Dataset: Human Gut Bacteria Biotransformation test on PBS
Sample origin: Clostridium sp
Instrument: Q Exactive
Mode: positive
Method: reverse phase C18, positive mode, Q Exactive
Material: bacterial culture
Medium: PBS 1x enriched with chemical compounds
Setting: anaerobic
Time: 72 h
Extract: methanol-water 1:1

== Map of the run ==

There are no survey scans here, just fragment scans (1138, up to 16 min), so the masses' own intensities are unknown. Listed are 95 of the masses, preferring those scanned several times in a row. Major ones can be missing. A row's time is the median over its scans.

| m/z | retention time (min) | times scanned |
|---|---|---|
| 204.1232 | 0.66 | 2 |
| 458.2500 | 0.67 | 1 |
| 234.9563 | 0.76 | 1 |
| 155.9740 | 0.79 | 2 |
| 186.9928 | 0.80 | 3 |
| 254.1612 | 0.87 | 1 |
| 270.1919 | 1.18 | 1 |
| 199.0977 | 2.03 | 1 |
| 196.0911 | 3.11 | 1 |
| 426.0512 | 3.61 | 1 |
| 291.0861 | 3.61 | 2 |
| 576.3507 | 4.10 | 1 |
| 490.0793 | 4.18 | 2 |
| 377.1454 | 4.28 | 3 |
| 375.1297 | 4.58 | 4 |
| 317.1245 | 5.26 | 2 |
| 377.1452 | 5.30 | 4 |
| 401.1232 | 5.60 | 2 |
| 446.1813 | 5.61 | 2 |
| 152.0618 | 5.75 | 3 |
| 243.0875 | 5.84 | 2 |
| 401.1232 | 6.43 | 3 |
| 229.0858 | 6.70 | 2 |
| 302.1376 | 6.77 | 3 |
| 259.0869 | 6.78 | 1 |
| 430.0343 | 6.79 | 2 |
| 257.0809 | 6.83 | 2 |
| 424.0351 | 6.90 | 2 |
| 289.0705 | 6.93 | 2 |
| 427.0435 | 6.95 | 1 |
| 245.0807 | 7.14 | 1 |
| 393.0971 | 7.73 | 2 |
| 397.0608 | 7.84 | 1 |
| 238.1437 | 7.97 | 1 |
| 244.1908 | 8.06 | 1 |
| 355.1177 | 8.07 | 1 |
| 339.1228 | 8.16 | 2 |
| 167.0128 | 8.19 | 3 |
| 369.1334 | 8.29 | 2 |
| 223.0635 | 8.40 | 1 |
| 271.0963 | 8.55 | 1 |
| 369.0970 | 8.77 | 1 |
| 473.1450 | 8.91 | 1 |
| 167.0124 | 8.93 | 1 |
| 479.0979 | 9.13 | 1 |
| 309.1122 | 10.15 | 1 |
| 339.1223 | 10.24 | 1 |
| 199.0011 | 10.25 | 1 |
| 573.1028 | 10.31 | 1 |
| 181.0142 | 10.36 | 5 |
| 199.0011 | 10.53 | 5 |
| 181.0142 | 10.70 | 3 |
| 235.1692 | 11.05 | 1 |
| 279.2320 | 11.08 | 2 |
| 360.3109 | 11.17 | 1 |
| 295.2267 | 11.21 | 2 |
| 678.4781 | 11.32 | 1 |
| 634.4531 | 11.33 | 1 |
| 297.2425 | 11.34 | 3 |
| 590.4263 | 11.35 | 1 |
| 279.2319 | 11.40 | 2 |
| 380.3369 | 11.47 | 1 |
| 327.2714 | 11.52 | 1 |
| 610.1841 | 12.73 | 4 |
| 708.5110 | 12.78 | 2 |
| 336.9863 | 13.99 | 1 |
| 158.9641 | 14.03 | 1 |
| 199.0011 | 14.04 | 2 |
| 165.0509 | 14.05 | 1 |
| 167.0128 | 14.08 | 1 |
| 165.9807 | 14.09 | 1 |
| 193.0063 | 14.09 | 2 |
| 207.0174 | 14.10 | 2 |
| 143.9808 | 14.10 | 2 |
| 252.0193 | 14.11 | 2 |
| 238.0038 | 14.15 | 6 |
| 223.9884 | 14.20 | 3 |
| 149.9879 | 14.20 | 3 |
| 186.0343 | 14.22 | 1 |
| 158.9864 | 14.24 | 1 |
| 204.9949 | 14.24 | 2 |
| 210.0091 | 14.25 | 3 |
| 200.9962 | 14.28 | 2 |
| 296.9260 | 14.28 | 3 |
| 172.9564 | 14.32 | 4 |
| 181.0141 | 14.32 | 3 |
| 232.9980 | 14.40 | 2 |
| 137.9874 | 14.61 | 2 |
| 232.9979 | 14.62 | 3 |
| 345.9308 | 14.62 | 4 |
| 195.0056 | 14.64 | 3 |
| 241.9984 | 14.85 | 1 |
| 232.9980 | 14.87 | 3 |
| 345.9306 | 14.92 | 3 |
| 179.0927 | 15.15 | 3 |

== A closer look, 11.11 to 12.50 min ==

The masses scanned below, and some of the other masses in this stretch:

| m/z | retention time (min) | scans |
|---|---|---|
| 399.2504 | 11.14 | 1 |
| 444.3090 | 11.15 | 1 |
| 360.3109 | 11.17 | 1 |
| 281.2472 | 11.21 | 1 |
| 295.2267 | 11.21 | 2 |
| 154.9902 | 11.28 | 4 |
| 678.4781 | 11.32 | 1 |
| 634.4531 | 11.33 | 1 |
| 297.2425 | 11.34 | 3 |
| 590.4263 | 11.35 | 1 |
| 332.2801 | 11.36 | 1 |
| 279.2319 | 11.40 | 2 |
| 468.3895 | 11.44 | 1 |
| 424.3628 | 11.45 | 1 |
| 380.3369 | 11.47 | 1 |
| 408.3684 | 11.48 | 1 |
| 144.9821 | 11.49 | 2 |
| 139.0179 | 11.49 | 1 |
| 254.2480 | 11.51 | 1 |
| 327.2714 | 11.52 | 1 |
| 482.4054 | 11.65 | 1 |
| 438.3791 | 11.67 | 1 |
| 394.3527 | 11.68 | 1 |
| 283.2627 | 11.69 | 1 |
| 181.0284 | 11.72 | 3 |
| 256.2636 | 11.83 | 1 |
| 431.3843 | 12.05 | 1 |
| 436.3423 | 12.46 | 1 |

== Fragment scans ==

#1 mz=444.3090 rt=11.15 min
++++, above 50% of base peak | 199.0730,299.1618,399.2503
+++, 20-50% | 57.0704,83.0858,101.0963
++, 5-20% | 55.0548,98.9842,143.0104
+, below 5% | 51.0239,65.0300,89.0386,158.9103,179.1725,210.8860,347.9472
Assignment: C20H47NO7P+; most likely C20H43O7P as [M+NH4]+. No structure assigned. Confidence 0.88.
Peak assignments: 399.2503: C18H40O7P+ (C2H7N lost) | 299.1618: C12H28O6P+ | 199.0730: C6H16O5P+ | 143.0104: C2H8O5P+ | 101.0963: C6H13O+ | 98.9842: H4O4P+ | 83.0858: C6H11+ | 57.0704: C4H9+ | 55.0548: C4H7+

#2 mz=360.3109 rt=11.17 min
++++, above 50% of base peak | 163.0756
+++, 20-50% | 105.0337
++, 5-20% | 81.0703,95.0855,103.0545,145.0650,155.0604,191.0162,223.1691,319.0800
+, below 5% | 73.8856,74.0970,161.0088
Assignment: Tentative formulas, best first: C20H42NO4+, score 0.86. If C20H42NO4+: fragment formulas: 105.0337 C7H5O+, 103.0545 C8H7+, 95.0855 C7H11+, 81.0703 C6H9+.

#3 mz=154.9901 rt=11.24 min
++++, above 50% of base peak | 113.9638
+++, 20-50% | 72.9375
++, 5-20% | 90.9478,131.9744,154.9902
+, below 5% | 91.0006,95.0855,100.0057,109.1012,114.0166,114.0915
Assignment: Likely inorganic or metal-containing ion. Confidence 0.80.

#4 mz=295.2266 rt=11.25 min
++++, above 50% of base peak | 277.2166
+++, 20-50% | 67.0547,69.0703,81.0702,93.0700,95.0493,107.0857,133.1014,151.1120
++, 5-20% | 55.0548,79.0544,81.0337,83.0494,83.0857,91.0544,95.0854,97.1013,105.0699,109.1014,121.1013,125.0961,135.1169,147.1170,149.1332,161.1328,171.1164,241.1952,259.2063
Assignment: A weak lead: FA 18:3;O, C18H30O3, [M+H]+. Confidence 0.56.
Peak assignments: 277.2166: C18H29O2+ (H2O lost) | 259.2063: C18H27O+ (2 H2O lost) | 241.1952: C18H25+ (3 H2O lost) | 161.1328: C12H17+ | 151.1120: C10H15O+ | 149.1332: C11H17+ | 147.1170: C11H15+ | 135.1169: C10H15+ | 133.1014: C10H13+ | 125.0961: C8H13O+ | 121.1013: C9H13+ | 109.1014: C8H13+ | 107.0857: C8H11+ | 105.0699: C8H9+ | 97.1013: C7H13+ | 95.0854: C7H11+ | 95.0493: C6H7O+ | 93.0700: C7H9+ | 91.0544: C7H7+ | 83.0857: C6H11+ | 83.0494: C5H7O+ | 81.0702: C6H9+ | 81.0337: C5H5O+ | 79.0544: C6H7+ | 69.0703: C5H9+ | 67.0547: C5H7+ | 55.0548: C4H7+

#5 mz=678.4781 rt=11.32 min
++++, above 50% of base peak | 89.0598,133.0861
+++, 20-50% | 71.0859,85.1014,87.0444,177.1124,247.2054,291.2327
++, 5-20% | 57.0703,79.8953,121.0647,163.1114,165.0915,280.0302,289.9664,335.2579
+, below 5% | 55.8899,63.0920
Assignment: C35H68NO11+; most likely C35H64O11 as [M+NH4]+. No structure assigned. Confidence 0.98.
Peak assignments: 335.2579: C21H35O3+ | 291.2327: C19H31O2+ | 280.0302: C8H10NO10+ | 247.2054: C17H27O+ | 177.1124: C8H17O4+ | 165.0915: C10H13O2+ | 163.1114: C11H15O+ | 133.0861: C6H13O3+ | 121.0647: C8H9O+ | 89.0598: C4H9O2+ | 87.0444: C4H7O2+ | 85.1014: C6H13+ | 71.0859: C5H11+ | 57.0703: C4H9+
Structure candidates for C35H64O11 [M+NH4]+, most likely first: CCCCCCCCCc1ccc(OCCOCCOCCOCCOCCOCCOCCOCCOCCOCCO)cc1 29% | CCCCCCC(C)(C)c1ccc(OCCOCCOCCOCCOCCOCCOCCOCCOCCOCCO)cc1 14% | CC(C)C(C)CC(C)(C)c1ccc(OCCOCCOCCOCCOCCOCCOCCOCCOCCOCCO)cc1 6% | CC(C)CCCCCCc1ccc(OCCOCCOCCOCCOCCOCCOCCOCCOCCOCCO)cc1 3% | not listed 48%

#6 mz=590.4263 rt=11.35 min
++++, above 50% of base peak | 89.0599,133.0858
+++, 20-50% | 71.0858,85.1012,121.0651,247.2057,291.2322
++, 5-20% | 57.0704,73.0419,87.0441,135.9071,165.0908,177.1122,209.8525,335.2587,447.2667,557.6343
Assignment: Tentatively CCCCCCCCCc1ccc(OCCOCCOCCOCCOCCOCCOCCOCCO)cc1 or a related isomer (C31H56O9, [M+NH4]+). Confidence 0.53.
Peak assignments: 291.2322: C19H31O2+ | 247.2057: C17H27O+ | 165.0908: C10H13O2+ | 121.0651: C8H9O+ | 87.0441: C4H7O2+ | 85.1012: C6H13+ | 71.0858: C5H11+ | 57.0704: C4H9+
Structure candidates for C31H56O9 [M+NH4]+, most likely first: CCCCCCCCCc1ccc(OCCOCCOCCOCCOCCOCCOCCOCCO)cc1 42% | CCCCCCC(C)(C)c1ccc(OCCOCCOCCOCCOCCOCCOCCOCCO)cc1 7% | CCC(C)CCC(CC)c1ccc(OCCOCCOCCOCCOCCOCCOCCOCCO)cc1 3% | not listed 48%

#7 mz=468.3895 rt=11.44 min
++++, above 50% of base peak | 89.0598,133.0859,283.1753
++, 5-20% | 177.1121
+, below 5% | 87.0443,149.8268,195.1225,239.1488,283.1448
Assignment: C24H54NO7+; most likely C24H50O7 as [M+NH4]+. No structure assigned. Confidence 0.84.
Peak assignments: 283.1753: C12H27O7+
Structure candidates for C24H50O7 [M+NH4]+, most likely first: Hexaethylene glycol monododecyl ether, CCCCCCCCCCCCOCCOCCOCCOCCOCCOCCO 38% | CCCCCCCCCCC(C)OCCOCCOCCOCCOCCOCCO (in silico) 5% | not listed 57%

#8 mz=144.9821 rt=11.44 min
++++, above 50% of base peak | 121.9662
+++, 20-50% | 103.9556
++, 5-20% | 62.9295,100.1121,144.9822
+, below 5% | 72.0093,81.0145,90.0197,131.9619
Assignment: Likely inorganic or metal-containing ion. Confidence 0.80.

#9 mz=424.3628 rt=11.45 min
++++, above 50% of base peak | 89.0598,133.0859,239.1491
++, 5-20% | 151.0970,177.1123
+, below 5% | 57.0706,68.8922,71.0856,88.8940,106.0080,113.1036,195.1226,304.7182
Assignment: [M+NH4]+ of C22H46O6; probably Laureth-5, CCCCCCCCCCCCOCCOCCOCCOCCOCCO or a near isomer. Confidence 0.78.
Peak assignments: 239.1491: C10H23O6+ | 195.1226: C8H19O5+ | 151.0970: C6H15O4+
Structure candidates for C22H46O6 [M+NH4]+, most likely first: Laureth-5, CCCCCCCCCCCCOCCOCCOCCOCCOCCO 49% | CCCCCCCCCCC(C)OCCOCCOCCOCCOCCO 17% | CCCCCCCCCC(CC)OCCOCCOCCOCCOCCO 9% | CCCCCCCC(CCCC)OCCOCCOCCOCCOCCO 4% | not listed 21%

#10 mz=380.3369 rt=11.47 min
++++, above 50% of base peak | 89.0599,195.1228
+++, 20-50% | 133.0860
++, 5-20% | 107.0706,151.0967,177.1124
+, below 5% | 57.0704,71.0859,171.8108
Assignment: Tentatively 3,6,9,12-Tetraoxatetracosan-1-ol, CCCCCCCCCCCCOCCOCCOCCOCCO or a related isomer (C20H42O5, [M+NH4]+). Confidence 0.69.
Peak assignments: 195.1228: C8H19O5+ | 151.0967: C6H15O4+ | 107.0706: C4H11O3+

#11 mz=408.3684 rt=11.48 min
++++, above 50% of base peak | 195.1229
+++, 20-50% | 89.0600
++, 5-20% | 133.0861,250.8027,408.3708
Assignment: C22H50NO5+; most likely C22H46O5 as [M+NH4]+. No structure assigned. Confidence 0.84.
Peak assignments: 408.3708: C22H50NO5+ precursor | 195.1229: C8H19O5+
Structure candidates for C22H46O5 [M+NH4]+, most likely first: 2-[2-[2-(2-tetradecoxyethoxy)ethoxy]ethoxy]ethanol, CCCCCCCCCCCCCCOCCOCCOCCOCCO 30% | CCCCCCCCCCCCC(C)OCCOCCOCCOCCO (in silico) 3% | not listed 67%

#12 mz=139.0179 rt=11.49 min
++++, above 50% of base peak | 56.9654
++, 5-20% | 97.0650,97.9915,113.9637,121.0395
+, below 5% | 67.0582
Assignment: Reads as calcium adduct ion (CaC4H7N2O+). This scan alone may not settle the call. Confidence 0.90.

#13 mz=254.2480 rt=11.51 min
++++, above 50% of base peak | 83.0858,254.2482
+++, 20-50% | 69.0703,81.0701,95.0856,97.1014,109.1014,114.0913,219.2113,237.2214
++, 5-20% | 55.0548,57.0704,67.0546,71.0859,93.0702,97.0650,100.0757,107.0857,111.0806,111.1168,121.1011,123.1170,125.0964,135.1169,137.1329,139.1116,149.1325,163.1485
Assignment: C16H32NO+; most likely C16H31NO as [M+H]+. No structure assigned. Confidence 0.75.
Peak assignments: 254.2482: C16H32NO+ precursor | 237.2214: C16H29O+ (NH3 lost) | 219.2113: C16H27+ (H2O + NH3 lost) | 139.1116: C9H15O+ | 137.1329: C10H17+ | 135.1169: C10H15+ | 125.0964: C8H13O+ | 123.1170: C9H15+ | 121.1011: C9H13+ | 114.0913: C6H12NO+ | 111.1168: C8H15+ | 111.0806: C7H11O+ | 109.1014: C8H13+ | 107.0857: C8H11+ | 100.0757: C5H10NO+ | 97.1014: C7H13+ | 97.0650: C6H9O+ | 95.0856: C7H11+ | 93.0702: C7H9+ | 83.0858: C6H11+ | 81.0701: C6H9+ | 71.0859: C5H11+ | 69.0703: C5H9+ | 67.0546: C5H7+ | 57.0704: C4H9+ | 55.0548: C4H7+

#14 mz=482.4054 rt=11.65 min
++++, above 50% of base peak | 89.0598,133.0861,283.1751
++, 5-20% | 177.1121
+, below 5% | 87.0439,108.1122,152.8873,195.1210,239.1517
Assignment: C25H56NO7+; most likely C25H52O7 as [M+NH4]+. No structure assigned. Confidence 0.88.
Peak assignments: 283.1751: C12H27O7+
Structure candidates for C25H52O7 [M+NH4]+, most likely first: CCCCCCCCCCCCCOCCOCCOCCOCCOCCOCCO 27% | CCCCCCCCCCCC(C)OCCOCCOCCOCCOCCOCCO (in silico) 8% | not listed 65%

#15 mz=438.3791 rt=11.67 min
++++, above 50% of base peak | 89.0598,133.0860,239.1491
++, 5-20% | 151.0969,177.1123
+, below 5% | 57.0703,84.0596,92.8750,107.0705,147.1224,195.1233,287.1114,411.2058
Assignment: C23H52NO6+; most likely C23H48O6 as [M+NH4]+. No structure assigned. Confidence 0.89.
Peak assignments: 239.1491: C10H23O6+ | 195.1233: C8H19O5+ | 151.0969: C6H15O4+
Structure candidates for C23H48O6 [M+NH4]+, most likely first: 2-[2-[2-[2-(2-tridecoxyethoxy)ethoxy]ethoxy]ethoxy]ethanol, CCCCCCCCCCCCCOCCOCCOCCOCCOCCO 20% | CCCCCCCCCCCC(C)OCCOCCOCCOCCOCCO (in silico) 11% | not listed 69%

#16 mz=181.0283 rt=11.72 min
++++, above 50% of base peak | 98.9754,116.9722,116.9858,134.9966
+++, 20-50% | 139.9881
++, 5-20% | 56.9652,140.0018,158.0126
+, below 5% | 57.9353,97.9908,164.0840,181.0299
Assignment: Likely inorganic or metal-containing ion. Confidence 0.80.

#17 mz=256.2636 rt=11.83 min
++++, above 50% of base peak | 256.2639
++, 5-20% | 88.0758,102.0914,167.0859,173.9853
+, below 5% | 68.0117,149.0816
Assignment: Best ion formula, uncertain: C16H34NO+.

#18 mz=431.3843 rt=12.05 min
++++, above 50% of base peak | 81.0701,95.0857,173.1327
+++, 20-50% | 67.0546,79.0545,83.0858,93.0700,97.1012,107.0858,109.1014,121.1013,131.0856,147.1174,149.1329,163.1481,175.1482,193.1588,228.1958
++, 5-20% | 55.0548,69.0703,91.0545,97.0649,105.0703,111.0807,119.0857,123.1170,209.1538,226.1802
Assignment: Tentative formulas, best first: C24H51N2O4+, score 0.73. If C24H51N2O4+: assigned ions: 228.1958 C13H26NO2+, 226.1802 C13H24NO2+, 209.1538 C13H21O2+, 193.1588 C13H21O+, 175.1482 C13H19+, 173.1327 C13H17+, 163.1481 C12H19+, 149.1329 C11H17+, 147.1174 C11H15+, 131.0856 C10H11+, 123.1170 C9H15+, 121.1013 C9H13+, 119.0857 C9H11+, 111.0807 C7H11O+, 109.1014 C8H13+, 107.0858 C8H11+, 105.0703 C8H9+, 97.1012 C7H13+, 97.0649 C6H9O+, 95.0857 C7H11+, 93.0700 C7H9+, 91.0545 C7H7+, 83.0858 C6H11+, 81.0701 C6H9+, 79.0545 C6H7+, 69.0703 C5H9+, 67.0546 C5H7+, 55.0548 C4H7+.

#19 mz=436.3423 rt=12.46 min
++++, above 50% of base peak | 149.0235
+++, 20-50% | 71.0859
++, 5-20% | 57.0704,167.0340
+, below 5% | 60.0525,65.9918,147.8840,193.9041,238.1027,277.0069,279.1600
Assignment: C26H46NO4+; most likely C26H42O4 as [M+NH4]+. No structure assigned. Confidence 0.92.
Peak assignments: 167.0340: C8H7O4+ | 149.0235: C8H5O3+ | 71.0859: C5H11+ | 57.0704: C4H9+
Structure candidates for C26H42O4 [M+NH4]+, most likely first: Dinonyl phthalate, CCCCCCCCCOC(=O)c1ccccc1C(=O)OCCCCCCCCC 11% | Octyl decyl phthalate, CCCCCCCCCCOC(=O)c1ccccc1C(=O)OCCCCCCCC 5% | 1-O-heptyl 2-O-undecyl benzene-1,2-dicarboxylate, CCCCCCCCCCCOC(=O)c1ccccc1C(=O)OCCCCCCC 4% | bis(2-ethylheptyl) benzene-1,2-dicarboxylate, CCCCCC(CC)COC(=O)c1ccccc1C(=O)OCC(CC)CCCCC 3% | not listed 77%

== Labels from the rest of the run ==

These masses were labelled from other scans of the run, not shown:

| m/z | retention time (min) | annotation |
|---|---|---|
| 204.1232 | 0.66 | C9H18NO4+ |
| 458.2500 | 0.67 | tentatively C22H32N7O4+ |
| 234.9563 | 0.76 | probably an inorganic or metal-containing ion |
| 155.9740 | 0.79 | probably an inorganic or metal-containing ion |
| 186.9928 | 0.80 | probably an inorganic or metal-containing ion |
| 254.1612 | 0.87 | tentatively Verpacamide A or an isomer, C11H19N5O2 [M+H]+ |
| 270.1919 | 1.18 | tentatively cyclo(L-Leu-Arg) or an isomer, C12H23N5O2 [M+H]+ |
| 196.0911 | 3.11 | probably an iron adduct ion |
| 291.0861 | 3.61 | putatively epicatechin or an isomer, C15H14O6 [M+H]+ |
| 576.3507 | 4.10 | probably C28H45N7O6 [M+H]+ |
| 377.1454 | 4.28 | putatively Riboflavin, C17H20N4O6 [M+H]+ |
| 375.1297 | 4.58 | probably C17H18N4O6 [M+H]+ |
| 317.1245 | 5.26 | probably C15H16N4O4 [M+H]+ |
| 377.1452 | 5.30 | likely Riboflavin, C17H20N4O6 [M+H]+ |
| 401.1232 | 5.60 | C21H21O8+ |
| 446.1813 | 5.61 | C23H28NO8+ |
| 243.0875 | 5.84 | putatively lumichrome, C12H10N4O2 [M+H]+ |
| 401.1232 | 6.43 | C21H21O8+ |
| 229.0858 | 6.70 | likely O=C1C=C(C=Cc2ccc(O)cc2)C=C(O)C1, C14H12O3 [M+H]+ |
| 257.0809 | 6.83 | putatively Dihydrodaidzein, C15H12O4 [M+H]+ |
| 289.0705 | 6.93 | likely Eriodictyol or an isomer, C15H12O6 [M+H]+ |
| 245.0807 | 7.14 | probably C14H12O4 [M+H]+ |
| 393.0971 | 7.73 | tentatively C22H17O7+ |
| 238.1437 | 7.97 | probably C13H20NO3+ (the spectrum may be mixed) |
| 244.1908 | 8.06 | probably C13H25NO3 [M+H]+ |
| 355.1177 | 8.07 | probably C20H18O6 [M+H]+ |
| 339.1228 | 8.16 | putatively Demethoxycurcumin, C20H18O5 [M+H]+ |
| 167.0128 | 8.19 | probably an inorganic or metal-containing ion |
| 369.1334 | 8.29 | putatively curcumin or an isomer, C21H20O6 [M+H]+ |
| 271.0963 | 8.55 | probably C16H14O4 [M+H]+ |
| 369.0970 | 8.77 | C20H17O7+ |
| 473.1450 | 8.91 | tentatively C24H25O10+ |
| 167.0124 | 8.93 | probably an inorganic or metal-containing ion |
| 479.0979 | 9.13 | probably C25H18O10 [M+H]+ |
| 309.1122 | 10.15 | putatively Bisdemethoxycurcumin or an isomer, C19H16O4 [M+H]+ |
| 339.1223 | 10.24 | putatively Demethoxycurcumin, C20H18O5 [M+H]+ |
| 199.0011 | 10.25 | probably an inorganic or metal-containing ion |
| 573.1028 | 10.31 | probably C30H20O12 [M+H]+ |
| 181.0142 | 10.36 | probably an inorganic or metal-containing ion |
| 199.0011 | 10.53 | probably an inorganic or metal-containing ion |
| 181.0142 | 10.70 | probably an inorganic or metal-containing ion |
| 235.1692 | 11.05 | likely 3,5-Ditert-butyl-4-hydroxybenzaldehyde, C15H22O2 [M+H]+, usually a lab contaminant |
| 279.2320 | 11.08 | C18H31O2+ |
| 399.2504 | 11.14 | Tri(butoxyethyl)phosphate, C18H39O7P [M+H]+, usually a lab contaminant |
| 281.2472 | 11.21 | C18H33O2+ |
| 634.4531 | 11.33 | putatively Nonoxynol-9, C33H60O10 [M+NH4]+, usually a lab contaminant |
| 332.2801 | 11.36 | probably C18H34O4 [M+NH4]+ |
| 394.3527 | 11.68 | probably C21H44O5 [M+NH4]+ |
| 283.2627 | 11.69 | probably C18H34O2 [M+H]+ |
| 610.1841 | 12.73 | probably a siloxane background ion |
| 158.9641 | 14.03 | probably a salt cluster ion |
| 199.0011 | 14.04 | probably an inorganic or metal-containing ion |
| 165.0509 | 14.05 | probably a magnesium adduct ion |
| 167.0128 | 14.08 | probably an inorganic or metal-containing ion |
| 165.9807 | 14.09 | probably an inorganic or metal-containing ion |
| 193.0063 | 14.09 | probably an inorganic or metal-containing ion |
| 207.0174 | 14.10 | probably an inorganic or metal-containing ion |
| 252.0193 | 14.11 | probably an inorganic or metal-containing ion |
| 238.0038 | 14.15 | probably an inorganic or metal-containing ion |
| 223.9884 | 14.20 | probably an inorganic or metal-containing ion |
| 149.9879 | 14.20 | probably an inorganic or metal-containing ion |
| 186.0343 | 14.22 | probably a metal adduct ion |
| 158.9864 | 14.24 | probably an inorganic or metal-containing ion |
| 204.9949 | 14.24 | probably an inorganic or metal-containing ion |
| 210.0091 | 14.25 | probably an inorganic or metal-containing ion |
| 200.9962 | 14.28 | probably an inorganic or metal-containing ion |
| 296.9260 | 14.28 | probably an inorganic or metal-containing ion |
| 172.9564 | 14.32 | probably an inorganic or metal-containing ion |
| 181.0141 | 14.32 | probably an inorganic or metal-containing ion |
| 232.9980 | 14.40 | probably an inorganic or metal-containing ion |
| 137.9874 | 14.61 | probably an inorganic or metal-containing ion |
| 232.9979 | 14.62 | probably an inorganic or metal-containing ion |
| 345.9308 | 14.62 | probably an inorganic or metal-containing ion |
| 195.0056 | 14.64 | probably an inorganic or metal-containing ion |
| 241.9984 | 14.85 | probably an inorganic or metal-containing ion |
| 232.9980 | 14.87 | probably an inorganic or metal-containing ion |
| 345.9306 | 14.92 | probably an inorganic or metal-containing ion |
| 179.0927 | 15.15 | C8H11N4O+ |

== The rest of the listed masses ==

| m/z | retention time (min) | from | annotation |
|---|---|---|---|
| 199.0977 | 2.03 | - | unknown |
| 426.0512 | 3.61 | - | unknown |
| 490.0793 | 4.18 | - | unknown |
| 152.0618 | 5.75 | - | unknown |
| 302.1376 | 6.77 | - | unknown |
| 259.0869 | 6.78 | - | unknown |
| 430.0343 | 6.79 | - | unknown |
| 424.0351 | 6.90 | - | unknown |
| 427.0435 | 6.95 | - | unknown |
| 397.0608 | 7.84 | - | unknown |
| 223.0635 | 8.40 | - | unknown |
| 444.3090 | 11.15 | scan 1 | probably C20H43O7P [M+NH4]+ |
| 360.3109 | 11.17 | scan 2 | unknown |
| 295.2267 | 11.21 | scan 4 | tentatively FA 18:3;O, C18H30O3 [M+H]+ |
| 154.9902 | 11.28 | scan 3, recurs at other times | probably an inorganic or metal-containing ion (perhaps background, or a peak's tail) |
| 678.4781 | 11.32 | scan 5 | probably C35H64O11 [M+NH4]+ |
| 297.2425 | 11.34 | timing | probably [M+H-H2O]+ of the molecule that gives 332.2801 (C18H34O4) |
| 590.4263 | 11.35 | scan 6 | tentatively CCCCCCCCCc1ccc(OCCOCCOCCOCCOCCOCCOCCOCCO)cc1 or an isomer, C31H56O9 [M+NH4]+, usually a lab contaminant |
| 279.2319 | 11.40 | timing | probably [M+H-2H2O]+ of the molecule that gives 332.2801 (C18H34O4) |
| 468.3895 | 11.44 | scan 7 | probably C24H50O7 [M+NH4]+ |
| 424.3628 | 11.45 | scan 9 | likely Laureth-5 or an isomer, C22H46O6 [M+NH4]+, usually a lab contaminant |
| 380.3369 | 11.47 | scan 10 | tentatively 3,6,9,12-Tetraoxatetracosan-1-ol or an isomer, C20H42O5 [M+NH4]+, usually a lab contaminant |
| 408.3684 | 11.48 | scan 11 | probably C22H46O5 [M+NH4]+ |
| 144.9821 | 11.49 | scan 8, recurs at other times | probably an inorganic or metal-containing ion (perhaps background, or a peak's tail) |
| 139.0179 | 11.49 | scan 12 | probably a calcium adduct ion |
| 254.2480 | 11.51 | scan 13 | probably C16H31NO [M+H]+ |
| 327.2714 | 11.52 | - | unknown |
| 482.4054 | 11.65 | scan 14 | probably C25H52O7 [M+NH4]+ |
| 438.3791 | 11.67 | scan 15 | probably C23H48O6 [M+NH4]+ |
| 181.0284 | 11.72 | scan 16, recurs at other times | probably an inorganic or metal-containing ion (perhaps background, or a peak's tail) |
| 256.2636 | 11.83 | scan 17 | tentatively C16H34NO+ |
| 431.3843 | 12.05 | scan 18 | unknown |
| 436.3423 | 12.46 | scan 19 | probably C26H42O4 [M+NH4]+ |
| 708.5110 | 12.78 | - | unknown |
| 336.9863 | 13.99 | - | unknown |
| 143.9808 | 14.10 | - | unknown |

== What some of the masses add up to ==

- At 11.36 min, 3 masses probably come from one molecule, C18H34O4: 332.2801 [M+NH4]+, 297.2425 [M+H-H2O]+ and 279.2319 [M+H-2H2O]+.